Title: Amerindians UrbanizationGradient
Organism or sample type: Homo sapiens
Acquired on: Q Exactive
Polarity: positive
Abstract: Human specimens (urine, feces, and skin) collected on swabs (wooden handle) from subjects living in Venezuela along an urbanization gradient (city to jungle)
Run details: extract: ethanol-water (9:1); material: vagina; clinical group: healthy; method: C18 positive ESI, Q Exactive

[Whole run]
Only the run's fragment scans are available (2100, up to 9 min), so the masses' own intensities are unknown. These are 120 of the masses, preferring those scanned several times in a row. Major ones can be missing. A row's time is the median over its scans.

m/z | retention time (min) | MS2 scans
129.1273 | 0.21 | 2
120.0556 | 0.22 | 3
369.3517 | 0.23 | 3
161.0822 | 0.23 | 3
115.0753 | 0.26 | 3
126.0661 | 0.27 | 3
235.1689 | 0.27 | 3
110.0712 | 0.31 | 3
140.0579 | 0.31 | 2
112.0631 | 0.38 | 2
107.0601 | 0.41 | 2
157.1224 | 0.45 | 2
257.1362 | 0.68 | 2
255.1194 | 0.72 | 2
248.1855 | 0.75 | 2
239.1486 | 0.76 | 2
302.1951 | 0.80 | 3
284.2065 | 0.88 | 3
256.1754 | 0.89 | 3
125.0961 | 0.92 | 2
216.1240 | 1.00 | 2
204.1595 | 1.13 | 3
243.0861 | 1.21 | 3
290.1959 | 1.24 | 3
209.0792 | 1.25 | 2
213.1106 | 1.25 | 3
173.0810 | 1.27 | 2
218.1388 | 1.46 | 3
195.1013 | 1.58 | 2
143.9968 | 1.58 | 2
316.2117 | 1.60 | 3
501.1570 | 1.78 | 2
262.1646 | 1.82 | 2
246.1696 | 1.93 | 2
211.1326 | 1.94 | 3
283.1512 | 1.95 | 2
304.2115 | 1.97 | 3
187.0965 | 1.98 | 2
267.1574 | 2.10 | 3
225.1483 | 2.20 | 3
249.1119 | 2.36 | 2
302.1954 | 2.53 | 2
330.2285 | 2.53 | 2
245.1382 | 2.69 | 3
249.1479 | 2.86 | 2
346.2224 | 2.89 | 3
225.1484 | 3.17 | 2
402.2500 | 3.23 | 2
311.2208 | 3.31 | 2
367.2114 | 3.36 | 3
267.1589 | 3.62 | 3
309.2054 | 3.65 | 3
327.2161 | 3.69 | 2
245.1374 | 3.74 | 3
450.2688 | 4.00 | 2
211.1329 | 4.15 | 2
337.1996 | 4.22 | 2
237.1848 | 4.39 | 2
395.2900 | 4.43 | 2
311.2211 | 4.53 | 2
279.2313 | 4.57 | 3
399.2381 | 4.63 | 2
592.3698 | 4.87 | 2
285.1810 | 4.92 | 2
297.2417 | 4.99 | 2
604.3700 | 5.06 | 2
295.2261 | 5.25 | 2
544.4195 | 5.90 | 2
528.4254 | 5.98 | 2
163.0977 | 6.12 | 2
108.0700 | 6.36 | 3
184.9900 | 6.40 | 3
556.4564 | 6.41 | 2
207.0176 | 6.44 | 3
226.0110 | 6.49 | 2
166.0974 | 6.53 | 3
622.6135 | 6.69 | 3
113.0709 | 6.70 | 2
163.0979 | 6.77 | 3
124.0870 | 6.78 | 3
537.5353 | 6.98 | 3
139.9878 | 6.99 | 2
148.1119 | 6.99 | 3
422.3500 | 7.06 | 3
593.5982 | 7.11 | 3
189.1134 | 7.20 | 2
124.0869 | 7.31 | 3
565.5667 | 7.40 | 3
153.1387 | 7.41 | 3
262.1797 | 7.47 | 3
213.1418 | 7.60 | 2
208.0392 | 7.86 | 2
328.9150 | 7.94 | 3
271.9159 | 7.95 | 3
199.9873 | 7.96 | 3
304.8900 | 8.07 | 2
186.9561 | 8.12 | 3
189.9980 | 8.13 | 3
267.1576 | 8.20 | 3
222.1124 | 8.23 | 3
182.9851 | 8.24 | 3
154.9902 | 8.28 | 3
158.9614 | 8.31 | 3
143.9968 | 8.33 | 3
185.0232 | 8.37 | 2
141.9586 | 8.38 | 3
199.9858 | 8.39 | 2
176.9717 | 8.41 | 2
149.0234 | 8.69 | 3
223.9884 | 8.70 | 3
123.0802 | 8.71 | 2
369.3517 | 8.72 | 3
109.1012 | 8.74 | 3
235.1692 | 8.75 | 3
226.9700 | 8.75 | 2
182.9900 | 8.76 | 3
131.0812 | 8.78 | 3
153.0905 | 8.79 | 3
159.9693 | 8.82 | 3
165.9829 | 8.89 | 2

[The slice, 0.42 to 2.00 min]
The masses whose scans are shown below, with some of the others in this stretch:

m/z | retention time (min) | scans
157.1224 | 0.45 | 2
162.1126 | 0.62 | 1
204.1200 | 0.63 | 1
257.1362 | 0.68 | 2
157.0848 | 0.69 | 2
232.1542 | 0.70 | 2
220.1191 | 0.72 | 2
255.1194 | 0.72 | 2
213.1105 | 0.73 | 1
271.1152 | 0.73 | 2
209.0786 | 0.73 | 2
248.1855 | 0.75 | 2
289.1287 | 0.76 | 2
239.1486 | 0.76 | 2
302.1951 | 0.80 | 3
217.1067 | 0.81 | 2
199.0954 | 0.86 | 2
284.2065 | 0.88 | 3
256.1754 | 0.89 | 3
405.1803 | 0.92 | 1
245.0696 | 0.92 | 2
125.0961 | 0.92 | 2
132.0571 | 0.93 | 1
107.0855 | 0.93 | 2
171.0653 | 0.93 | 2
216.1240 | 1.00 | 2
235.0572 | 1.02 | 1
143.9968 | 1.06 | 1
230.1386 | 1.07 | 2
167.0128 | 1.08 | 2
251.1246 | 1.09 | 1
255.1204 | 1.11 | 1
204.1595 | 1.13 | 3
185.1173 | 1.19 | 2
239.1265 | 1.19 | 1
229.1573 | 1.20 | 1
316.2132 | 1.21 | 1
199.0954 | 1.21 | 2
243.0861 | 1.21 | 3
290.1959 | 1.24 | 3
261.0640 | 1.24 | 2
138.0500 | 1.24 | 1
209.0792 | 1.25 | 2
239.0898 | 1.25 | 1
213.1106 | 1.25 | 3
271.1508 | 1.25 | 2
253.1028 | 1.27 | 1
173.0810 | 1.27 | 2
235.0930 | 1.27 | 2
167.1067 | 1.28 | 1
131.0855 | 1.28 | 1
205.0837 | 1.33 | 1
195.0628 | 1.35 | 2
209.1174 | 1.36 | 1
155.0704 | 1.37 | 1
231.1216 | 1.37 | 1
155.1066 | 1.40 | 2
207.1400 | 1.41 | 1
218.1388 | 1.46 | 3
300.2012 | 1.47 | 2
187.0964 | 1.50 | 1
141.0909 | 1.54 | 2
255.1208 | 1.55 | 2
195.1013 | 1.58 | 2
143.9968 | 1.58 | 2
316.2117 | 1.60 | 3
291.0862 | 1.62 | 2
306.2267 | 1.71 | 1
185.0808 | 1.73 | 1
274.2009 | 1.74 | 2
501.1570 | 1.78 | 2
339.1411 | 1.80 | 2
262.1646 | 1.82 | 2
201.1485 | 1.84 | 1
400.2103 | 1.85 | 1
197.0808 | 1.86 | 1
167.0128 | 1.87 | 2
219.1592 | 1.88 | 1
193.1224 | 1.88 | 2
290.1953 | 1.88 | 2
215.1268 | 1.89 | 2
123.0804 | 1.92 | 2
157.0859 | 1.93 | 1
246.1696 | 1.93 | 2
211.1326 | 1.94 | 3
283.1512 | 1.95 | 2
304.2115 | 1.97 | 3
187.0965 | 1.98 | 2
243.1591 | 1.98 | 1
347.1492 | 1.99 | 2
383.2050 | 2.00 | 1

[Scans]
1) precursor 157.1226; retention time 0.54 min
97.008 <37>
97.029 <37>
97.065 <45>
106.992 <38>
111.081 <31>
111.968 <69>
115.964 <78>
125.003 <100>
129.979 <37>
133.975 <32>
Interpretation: Likely formula C9H16O2 ([M+H]+, ion C9H17O2+). Some main peaks are unassigned, so the spectrum may be mixed.

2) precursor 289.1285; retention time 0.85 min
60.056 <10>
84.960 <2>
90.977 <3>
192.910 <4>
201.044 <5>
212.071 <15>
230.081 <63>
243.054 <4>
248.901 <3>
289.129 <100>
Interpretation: Tentative composition C14H17N4O3+.
Annotated peaks:
  289.129 C14H17N4O3+ precursor
  230.081 C13H12NO3+
  212.071 C13H10NO2+

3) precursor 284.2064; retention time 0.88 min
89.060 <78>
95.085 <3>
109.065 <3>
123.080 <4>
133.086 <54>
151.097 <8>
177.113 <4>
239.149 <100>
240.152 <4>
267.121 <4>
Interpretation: [M+NH4]+ of C12H26O6; best candidate, uncertain: 3,6,9,12,15-Pentaoxaheptadecan-1-ol, CCOCCOCCOCCOCCOCCO. Likely class: Organooxygen compounds.
Annotated peaks:
  239.149 C10H23O6+
  151.097 C6H15O4+
  89.060 C4H9O2+
Possible structures for C12H26O6 [M+NH4]+ (probability):
  3,6,9,12,15-Pentaoxaheptadecan-1-ol, CCOCCOCCOCCOCCOCCO, p=52%
  not listed, p=48%

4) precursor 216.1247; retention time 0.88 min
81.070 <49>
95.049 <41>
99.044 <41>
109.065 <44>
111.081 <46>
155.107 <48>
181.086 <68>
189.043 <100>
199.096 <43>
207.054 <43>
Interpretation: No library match. No formula scored well. Low-mass fragments fit 81.070 C6H9+.

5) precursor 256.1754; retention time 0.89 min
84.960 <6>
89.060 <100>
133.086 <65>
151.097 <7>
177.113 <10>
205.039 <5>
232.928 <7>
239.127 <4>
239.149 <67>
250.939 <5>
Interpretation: Likely pentaethylene glycol, OCCOCCOCCOCCOCCO (C10H22O6, [M+NH4]+). Likely class: Organooxygen compounds.
Annotated peaks:
  239.149 C10H23O6+
  177.113 C8H17O4+
  151.097 C6H15O4+
  89.060 C4H9O2+
Possible structures for C10H22O6 [M+NH4]+ (probability):
  pentaethylene glycol, OCCOCCOCCOCCOCCO, p=88%
  not listed, p=12%

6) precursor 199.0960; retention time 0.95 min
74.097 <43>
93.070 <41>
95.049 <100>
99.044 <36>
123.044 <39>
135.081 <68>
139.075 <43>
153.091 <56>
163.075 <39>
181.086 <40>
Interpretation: Tentative composition C10H15O4+. This scan alone may not settle the call.
Annotated peaks:
  181.086 C10H13O3+
  163.075 C10H11O2+
  153.091 C9H13O2+
  139.075 C8H11O2+
  123.044 C7H7O2+
  99.044 C5H7O2+
  95.049 C6H7O+
  93.070 C7H9+

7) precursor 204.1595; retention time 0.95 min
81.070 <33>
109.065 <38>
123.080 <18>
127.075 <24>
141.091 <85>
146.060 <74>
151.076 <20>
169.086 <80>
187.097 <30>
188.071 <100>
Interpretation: Likely formula C10H18O3 ([M+NH4]+, ion C10H22NO3+). Some main peaks are unassigned, so the spectrum may be mixed.

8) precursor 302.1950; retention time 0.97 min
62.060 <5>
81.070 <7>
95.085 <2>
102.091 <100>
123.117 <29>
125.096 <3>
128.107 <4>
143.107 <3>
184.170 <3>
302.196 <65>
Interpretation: [M+H]+ of C15H27NO5; best candidate, uncertain: CC1(C)CC(OC(=O)CCC(=O)O)CC(C)(C)N1CCO.
Annotated peaks:
  302.196 C15H28NO5+ precursor
  123.117 C9H15+
  102.091 C5H12NO+
  81.070 C6H9+
  62.060 C2H8NO+
Possible structures for C15H27NO5 [M+H]+ (probability):
  CC1(C)CC(OC(=O)CCC(=O)O)CC(C)(C)N1CCO, p=64%
  CC1(C)CC(O)CC(C)(C)N1CCOC(=O)CCC(=O)O, p=5%
  CCON1C(C)(C)CC(OC(=O)CCC(=O)O)CC1(C)C, p=4%
  CC(O)N1C(C)(C)CC(OC(=O)CCC(=O)O)CC1(C)C, p=3%
  not listed, p=24%

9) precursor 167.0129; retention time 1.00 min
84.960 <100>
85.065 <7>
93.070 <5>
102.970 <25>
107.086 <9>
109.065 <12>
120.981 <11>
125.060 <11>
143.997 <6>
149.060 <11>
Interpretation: Likely calcium adduct ion: CaC5H7N2O2+. This scan alone may not settle the call.

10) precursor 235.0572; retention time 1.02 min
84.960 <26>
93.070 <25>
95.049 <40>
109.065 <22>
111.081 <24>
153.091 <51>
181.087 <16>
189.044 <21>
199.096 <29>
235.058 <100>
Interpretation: Tentative composition C10H12NaO5+.

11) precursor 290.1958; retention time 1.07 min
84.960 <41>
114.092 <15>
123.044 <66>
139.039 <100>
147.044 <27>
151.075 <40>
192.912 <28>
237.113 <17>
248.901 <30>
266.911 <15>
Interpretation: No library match. No formula scored well. Low-mass fragments fit 114.092 C6H12NO+.

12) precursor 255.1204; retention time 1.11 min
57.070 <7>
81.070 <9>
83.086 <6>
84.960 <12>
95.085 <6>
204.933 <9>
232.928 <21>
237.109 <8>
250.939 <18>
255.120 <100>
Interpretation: The ion is C11H20NaO5+. This scan alone may not settle the call.

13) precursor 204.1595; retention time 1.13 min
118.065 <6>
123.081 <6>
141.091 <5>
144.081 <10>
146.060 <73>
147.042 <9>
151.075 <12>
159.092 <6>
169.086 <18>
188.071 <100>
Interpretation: Tentative composition C10H22NO3+. This scan alone may not settle the call. Some main peaks are unassigned, so the spectrum may be mixed.

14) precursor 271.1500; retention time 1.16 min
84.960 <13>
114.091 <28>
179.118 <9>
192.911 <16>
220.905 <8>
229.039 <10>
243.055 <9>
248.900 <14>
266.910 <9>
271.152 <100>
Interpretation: Tentative composition C12H24NaO5+. This scan alone may not settle the call.

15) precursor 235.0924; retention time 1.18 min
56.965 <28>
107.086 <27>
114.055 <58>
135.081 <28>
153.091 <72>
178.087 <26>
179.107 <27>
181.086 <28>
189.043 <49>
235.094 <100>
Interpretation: Likely formula C11H16O4 ([M+Na]+, ion C11H16NaO4+).
Annotated peaks:
  235.094 C11H16NaO4+ precursor
  181.086 C10H13O3+
  153.091 C9H13O2+
  107.086 C8H11+

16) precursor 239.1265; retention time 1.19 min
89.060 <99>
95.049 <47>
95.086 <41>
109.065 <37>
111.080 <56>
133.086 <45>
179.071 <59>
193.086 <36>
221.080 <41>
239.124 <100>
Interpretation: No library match. Formula candidates: C13H19O4+, score 0.76. Top candidate: [M+H]+ of C13H18O4. Assuming C13H19O4+: fragments: 193.086 C11H13O3+, 179.071 C10H11O3+, 111.080 C7H11O+, 109.065 C7H9O+, 95.086 C7H11+, 95.049 C6H7O+, 89.060 C4H9O2+. Losses from the precursor: C2H6O to 193.086.

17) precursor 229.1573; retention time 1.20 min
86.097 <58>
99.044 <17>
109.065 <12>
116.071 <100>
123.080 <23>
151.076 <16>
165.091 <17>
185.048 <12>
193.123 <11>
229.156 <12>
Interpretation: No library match. No formula scored well.

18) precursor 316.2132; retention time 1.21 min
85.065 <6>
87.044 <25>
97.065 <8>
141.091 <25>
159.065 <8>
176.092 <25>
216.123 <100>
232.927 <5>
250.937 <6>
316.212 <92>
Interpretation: [M+H]+ of C16H29NO5; best candidate, uncertain: COC(=O)CCC(=O)OCCN1C(C)(C)CC(O)CC1(C)C.
Annotated peaks:
  316.212 C16H30NO5+ precursor
  216.123 C10H18NO4+
  176.092 C7H14NO4+
  159.065 C7H11O4+
  141.091 C8H13O2+
  97.065 C6H9O+
  87.044 C4H7O2+
  85.065 C5H9O+
Possible structures for C16H29NO5 [M+H]+ (probability):
  COC(=O)CCC(=O)OCCN1C(C)(C)CC(O)CC1(C)C, p=60%
  C=C(CC(=O)OC)OOCCN1C(C)(C)CC(O)CC1(C)C, p=6%
  COC(=O)CCC(=O)OCCN1C(C)(C)CCC(O)C1(C)C, p=3%
  not listed, p=31%

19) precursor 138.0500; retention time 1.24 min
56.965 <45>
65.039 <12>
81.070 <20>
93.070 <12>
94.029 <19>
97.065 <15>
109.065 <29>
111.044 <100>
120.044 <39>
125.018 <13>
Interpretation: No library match. No formula scored well. Low-mass fragments fit 93.070 C7H9+, 65.039 C5H5+.

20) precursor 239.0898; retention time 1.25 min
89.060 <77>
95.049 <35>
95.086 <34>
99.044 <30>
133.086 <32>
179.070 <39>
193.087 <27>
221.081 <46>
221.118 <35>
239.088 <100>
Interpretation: Likely formula C10H16O5 ([M+Na]+, ion C10H16NaO5+). This scan alone may not settle the call.
Annotated peaks:
  239.088 C10H16NaO5+ precursor
  179.070 C10H11O3+
  99.044 C5H7O2+
  95.086 C7H11+
  95.049 C6H7O+
  89.060 C4H9O2+

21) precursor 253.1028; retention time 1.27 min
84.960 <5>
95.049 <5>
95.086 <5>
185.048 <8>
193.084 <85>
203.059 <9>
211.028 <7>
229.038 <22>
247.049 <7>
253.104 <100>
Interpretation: Likely formula C11H18O5 ([M+Na]+, ion C11H18NaO5+). This scan alone may not settle the call.
Annotated peaks:
  253.104 C11H18NaO5+ precursor
  193.084 C9H14NaO3+
  95.086 C7H11+
  95.049 C6H7O+

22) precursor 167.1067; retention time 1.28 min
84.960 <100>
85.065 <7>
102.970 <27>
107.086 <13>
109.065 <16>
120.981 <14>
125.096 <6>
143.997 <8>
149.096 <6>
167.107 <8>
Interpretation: Likely formula C10H14O2 ([M+H]+, ion C10H15O2+). Some main peaks are unassigned, so the spectrum may be mixed.

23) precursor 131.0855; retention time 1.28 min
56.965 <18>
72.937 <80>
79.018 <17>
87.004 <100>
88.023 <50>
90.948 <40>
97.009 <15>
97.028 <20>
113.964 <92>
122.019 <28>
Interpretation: Tentative composition C10H11+. This ion alone may not settle the call. Some main peaks are unassigned, so the spectrum may be mixed.

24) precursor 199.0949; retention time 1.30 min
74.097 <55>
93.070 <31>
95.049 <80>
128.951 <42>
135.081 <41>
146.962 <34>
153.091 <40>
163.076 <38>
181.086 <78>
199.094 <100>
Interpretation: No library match. No formula scored well. Low-mass fragments fit 93.070 C7H9+.

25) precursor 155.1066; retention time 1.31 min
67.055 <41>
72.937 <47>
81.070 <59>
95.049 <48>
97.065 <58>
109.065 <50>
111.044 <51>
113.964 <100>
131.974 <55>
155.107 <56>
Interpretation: Likely formula C9H14O2 ([M+H]+, ion C9H15O2+).
Annotated peaks:
  155.107 C9H15O2+ precursor
  111.044 C6H7O2+
  109.065 C7H9O+
  97.065 C6H9O+
  95.049 C6H7O+
  81.070 C6H9+
  67.055 C5H7+

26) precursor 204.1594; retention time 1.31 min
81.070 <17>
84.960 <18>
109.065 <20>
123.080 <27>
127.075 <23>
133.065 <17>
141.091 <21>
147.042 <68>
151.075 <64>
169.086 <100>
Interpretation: Likely formula C10H18O3 ([M+NH4]+, ion C10H22NO3+). Some main peaks are unassigned, so the spectrum may be mixed.

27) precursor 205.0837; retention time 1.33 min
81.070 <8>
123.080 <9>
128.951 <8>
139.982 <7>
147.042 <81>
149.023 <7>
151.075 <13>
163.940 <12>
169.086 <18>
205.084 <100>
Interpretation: Tentative composition C10H14NaO3+.
Annotated peaks:
  205.084 C10H14NaO3+ precursor
  169.086 C9H13O3+
  151.075 C9H11O2+
  147.042 C7H8NaO2+
  81.070 C6H9+

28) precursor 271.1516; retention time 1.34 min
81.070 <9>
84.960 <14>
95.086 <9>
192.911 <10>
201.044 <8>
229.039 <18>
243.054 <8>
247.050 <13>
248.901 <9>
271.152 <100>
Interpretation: Tentative composition C12H24NaO5+.

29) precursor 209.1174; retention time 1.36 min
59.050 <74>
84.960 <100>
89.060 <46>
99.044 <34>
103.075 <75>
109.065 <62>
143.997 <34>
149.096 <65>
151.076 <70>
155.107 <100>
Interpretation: The ion is C12H17O3+.
Annotated peaks:
  155.107 C9H15O2+
  151.076 C9H11O2+
  149.096 C10H13O+
  109.065 C7H9O+
  103.075 C5H11O2+
  99.044 C5H7O2+
  59.050 C3H7O+

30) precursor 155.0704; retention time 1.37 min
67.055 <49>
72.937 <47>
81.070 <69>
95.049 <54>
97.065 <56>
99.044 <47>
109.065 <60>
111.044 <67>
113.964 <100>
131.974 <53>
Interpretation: The ion is C8H11O3+.
Annotated peaks:
  111.044 C6H7O2+
  109.065 C7H9O+
  99.044 C5H7O2+
  97.065 C6H9O+
  95.049 C6H7O+
  81.070 C6H9+
  67.055 C5H7+

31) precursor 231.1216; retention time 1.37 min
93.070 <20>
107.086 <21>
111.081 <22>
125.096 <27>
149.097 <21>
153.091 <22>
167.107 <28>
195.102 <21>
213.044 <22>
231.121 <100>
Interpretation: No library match. No formula scored well. Losses from the precursor: 2 H2O to 195.102, CH2O2 + H2O to 167.107. Low-mass fragments fit 107.086 C8H11+, 93.070 C7H9+.

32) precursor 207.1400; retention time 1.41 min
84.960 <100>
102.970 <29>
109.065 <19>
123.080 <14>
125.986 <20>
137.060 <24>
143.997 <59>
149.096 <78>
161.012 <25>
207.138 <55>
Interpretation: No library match. No formula scored well.

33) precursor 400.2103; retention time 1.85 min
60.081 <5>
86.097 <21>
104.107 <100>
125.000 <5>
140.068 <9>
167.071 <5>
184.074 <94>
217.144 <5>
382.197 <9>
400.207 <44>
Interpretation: Tentatively the lipid LPC 8:0;O (C16H34NO8P, [M+H]+).
Annotated peaks:
  400.207 C16H35NO8P+ precursor
  382.197 C16H33NO7P+
  217.144 C11H21O4+
  184.074 C5H15NO4P+
  167.071 C9H11O3+
  125.000 C2H6O4P+
  104.107 C5H14NO+
  86.097 C5H12N+
  60.081 C3H10N+

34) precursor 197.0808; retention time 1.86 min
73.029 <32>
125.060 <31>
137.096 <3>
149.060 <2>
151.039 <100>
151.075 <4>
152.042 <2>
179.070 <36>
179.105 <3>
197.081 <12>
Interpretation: [M+H]+ of C10H12O4; best candidate, uncertain: beta-Hydroxypropiovanillone, COc1cc(C(=O)CCO)ccc1O. Likely class: Organooxygen compounds.
Annotated peaks:
  197.081 C10H13O4+ precursor
  179.070 C10H11O3+
  151.075 C9H11O2+
  151.039 C8H7O3+
  125.060 C7H9O2+
  73.029 C3H5O2+
Possible structures for C10H12O4 [M+H]+ (probability):
  beta-Hydroxypropiovanillone, COc1cc(C(=O)CCO)ccc1O, p=57%
  3-hydroxy-1-(3-hydroxy-4-methoxyphenyl)propan-1-one, COc1ccc(C(=O)CCO)cc1O, p=3%
  not listed, p=40%

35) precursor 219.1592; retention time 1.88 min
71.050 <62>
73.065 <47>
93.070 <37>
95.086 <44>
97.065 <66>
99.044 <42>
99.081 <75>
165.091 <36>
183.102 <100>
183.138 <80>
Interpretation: Likely formula C11H22O4 ([M+H]+, ion C11H23O4+).
Annotated peaks:
  183.138 C11H19O2+
  99.081 C6H11O+
  99.044 C5H7O2+
  97.065 C6H9O+
  95.086 C7H11+
  93.070 C7H9+
  73.065 C4H9O+
  71.050 C4H7O+

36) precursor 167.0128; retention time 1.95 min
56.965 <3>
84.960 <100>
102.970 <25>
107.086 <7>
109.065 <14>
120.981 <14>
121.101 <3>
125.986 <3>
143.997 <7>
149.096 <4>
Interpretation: Likely inorganic or metal-containing ion.

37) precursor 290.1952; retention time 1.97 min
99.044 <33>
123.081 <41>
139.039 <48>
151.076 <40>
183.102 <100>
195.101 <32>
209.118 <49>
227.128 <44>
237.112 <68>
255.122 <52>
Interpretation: Tentative composition C14H28NO5+. This scan alone may not settle the call.
Annotated peaks:
  227.128 C12H19O4+
  209.118 C12H17O3+
  195.101 C11H15O3+
  151.076 C9H11O2+
  139.039 C7H7O3+
  99.044 C5H7O2+

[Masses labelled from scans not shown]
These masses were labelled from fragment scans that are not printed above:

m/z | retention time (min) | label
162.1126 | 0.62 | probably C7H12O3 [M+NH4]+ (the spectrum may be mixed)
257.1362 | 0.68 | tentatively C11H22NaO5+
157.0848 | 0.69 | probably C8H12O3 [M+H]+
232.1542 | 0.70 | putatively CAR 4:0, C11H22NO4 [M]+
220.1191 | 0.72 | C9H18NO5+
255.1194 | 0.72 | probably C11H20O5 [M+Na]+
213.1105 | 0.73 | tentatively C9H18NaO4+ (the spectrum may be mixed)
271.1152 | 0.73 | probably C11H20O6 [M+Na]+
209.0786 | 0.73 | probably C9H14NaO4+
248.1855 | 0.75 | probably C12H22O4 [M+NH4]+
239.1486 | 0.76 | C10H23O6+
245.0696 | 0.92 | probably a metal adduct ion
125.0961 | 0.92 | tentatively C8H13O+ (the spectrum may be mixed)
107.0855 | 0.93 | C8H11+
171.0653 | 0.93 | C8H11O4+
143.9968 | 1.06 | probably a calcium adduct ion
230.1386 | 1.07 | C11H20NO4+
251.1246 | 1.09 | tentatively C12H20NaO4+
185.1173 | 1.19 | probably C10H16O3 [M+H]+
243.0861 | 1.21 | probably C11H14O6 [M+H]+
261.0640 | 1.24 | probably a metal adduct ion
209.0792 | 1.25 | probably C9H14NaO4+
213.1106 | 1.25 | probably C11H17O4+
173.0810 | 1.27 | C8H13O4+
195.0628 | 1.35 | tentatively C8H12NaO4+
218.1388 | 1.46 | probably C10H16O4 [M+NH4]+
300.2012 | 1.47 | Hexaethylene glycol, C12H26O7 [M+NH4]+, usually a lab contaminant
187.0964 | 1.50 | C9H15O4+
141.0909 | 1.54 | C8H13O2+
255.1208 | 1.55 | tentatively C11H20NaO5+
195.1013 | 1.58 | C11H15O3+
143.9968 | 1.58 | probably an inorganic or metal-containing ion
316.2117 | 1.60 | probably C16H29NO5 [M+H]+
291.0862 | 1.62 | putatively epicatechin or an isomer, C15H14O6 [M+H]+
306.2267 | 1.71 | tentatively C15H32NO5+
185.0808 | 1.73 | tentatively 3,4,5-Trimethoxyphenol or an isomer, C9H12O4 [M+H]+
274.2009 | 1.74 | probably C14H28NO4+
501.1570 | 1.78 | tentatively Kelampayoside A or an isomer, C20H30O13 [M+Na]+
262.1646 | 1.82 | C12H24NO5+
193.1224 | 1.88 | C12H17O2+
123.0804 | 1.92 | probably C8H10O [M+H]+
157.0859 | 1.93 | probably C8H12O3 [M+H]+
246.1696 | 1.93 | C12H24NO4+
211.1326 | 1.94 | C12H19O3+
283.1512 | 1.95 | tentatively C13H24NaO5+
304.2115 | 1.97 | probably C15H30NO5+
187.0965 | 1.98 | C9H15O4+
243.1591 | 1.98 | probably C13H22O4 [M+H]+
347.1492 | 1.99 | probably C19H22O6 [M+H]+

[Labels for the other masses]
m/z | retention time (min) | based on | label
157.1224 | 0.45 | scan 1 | probably C9H16O2 [M+H]+ (the spectrum may be mixed)
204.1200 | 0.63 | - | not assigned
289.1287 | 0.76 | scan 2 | tentatively C14H17N4O3+
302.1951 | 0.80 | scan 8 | tentatively CC1(C)CC(OC(=O)CCC(=O)O)CC(C)(C)N1CCO, C15H27NO5 [M+H]+, usually a lab contaminant
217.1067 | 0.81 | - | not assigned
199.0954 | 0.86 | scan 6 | tentatively C10H15O4+
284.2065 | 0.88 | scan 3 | tentatively 3,6,9,12,15-Pentaoxaheptadecan-1-ol, C12H26O6 [M+NH4]+, usually a lab contaminant
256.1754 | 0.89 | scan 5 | likely pentaethylene glycol, C10H22O6 [M+NH4]+, usually a lab contaminant
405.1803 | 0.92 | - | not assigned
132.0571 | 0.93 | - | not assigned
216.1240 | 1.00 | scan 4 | not assigned
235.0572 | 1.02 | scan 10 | tentatively C10H12NaO5+
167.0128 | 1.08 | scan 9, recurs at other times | probably a calcium adduct ion (perhaps background, or a peak's tail)
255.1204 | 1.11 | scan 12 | probably C11H20NaO5+
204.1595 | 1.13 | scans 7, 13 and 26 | probably C10H18O3 [M+NH4]+ (the spectrum may be mixed)
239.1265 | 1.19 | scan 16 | not assigned
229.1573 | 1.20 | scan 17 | not assigned
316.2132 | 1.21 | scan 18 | tentatively COC(=O)CCC(=O)OCCN1C(C)(C)CC(O)CC1(C)C, C16H29NO5 [M+H]+, usually a lab contaminant
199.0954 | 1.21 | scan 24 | not assigned
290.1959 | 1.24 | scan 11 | not assigned
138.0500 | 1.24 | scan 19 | not assigned
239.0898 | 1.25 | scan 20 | probably C10H16O5 [M+Na]+
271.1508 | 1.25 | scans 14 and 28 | tentatively C12H24NaO5+
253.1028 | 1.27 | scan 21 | probably C11H18O5 [M+Na]+
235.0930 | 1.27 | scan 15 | probably C11H16O4 [M+Na]+
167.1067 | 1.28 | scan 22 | probably C10H14O2 [M+H]+ (the spectrum may be mixed)
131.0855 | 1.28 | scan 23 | tentatively C10H11+ (the spectrum may be mixed)
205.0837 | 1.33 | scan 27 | tentatively C10H14NaO3+
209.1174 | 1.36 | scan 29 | C12H17O3+
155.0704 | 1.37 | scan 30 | C8H11O3+
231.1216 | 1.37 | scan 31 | not assigned
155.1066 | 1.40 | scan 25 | probably C9H14O2 [M+H]+
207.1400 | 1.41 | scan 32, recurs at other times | not assigned (perhaps background, or a peak's tail)
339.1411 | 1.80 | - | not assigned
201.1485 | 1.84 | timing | probably [M+H-H2O]+ of the molecule that gives 219.1592 (C11H22O4)
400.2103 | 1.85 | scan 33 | tentatively LPC 8:0;O, C16H34NO8P [M+H]+
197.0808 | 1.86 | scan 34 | tentatively beta-Hydroxypropiovanillone, C10H12O4 [M+H]+
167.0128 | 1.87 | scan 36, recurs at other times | probably an inorganic or metal-containing ion (perhaps background, or a peak's tail)
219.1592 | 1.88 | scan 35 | probably C11H22O4 [M+H]+
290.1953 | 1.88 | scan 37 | tentatively C14H28NO5+
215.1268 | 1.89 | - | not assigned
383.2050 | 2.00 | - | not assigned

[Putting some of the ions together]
- At 1.88 min, 2 masses probably come from one molecule, C11H22O4: 219.1592 [M+H]+ and 201.1485 [M+H-H2O]+.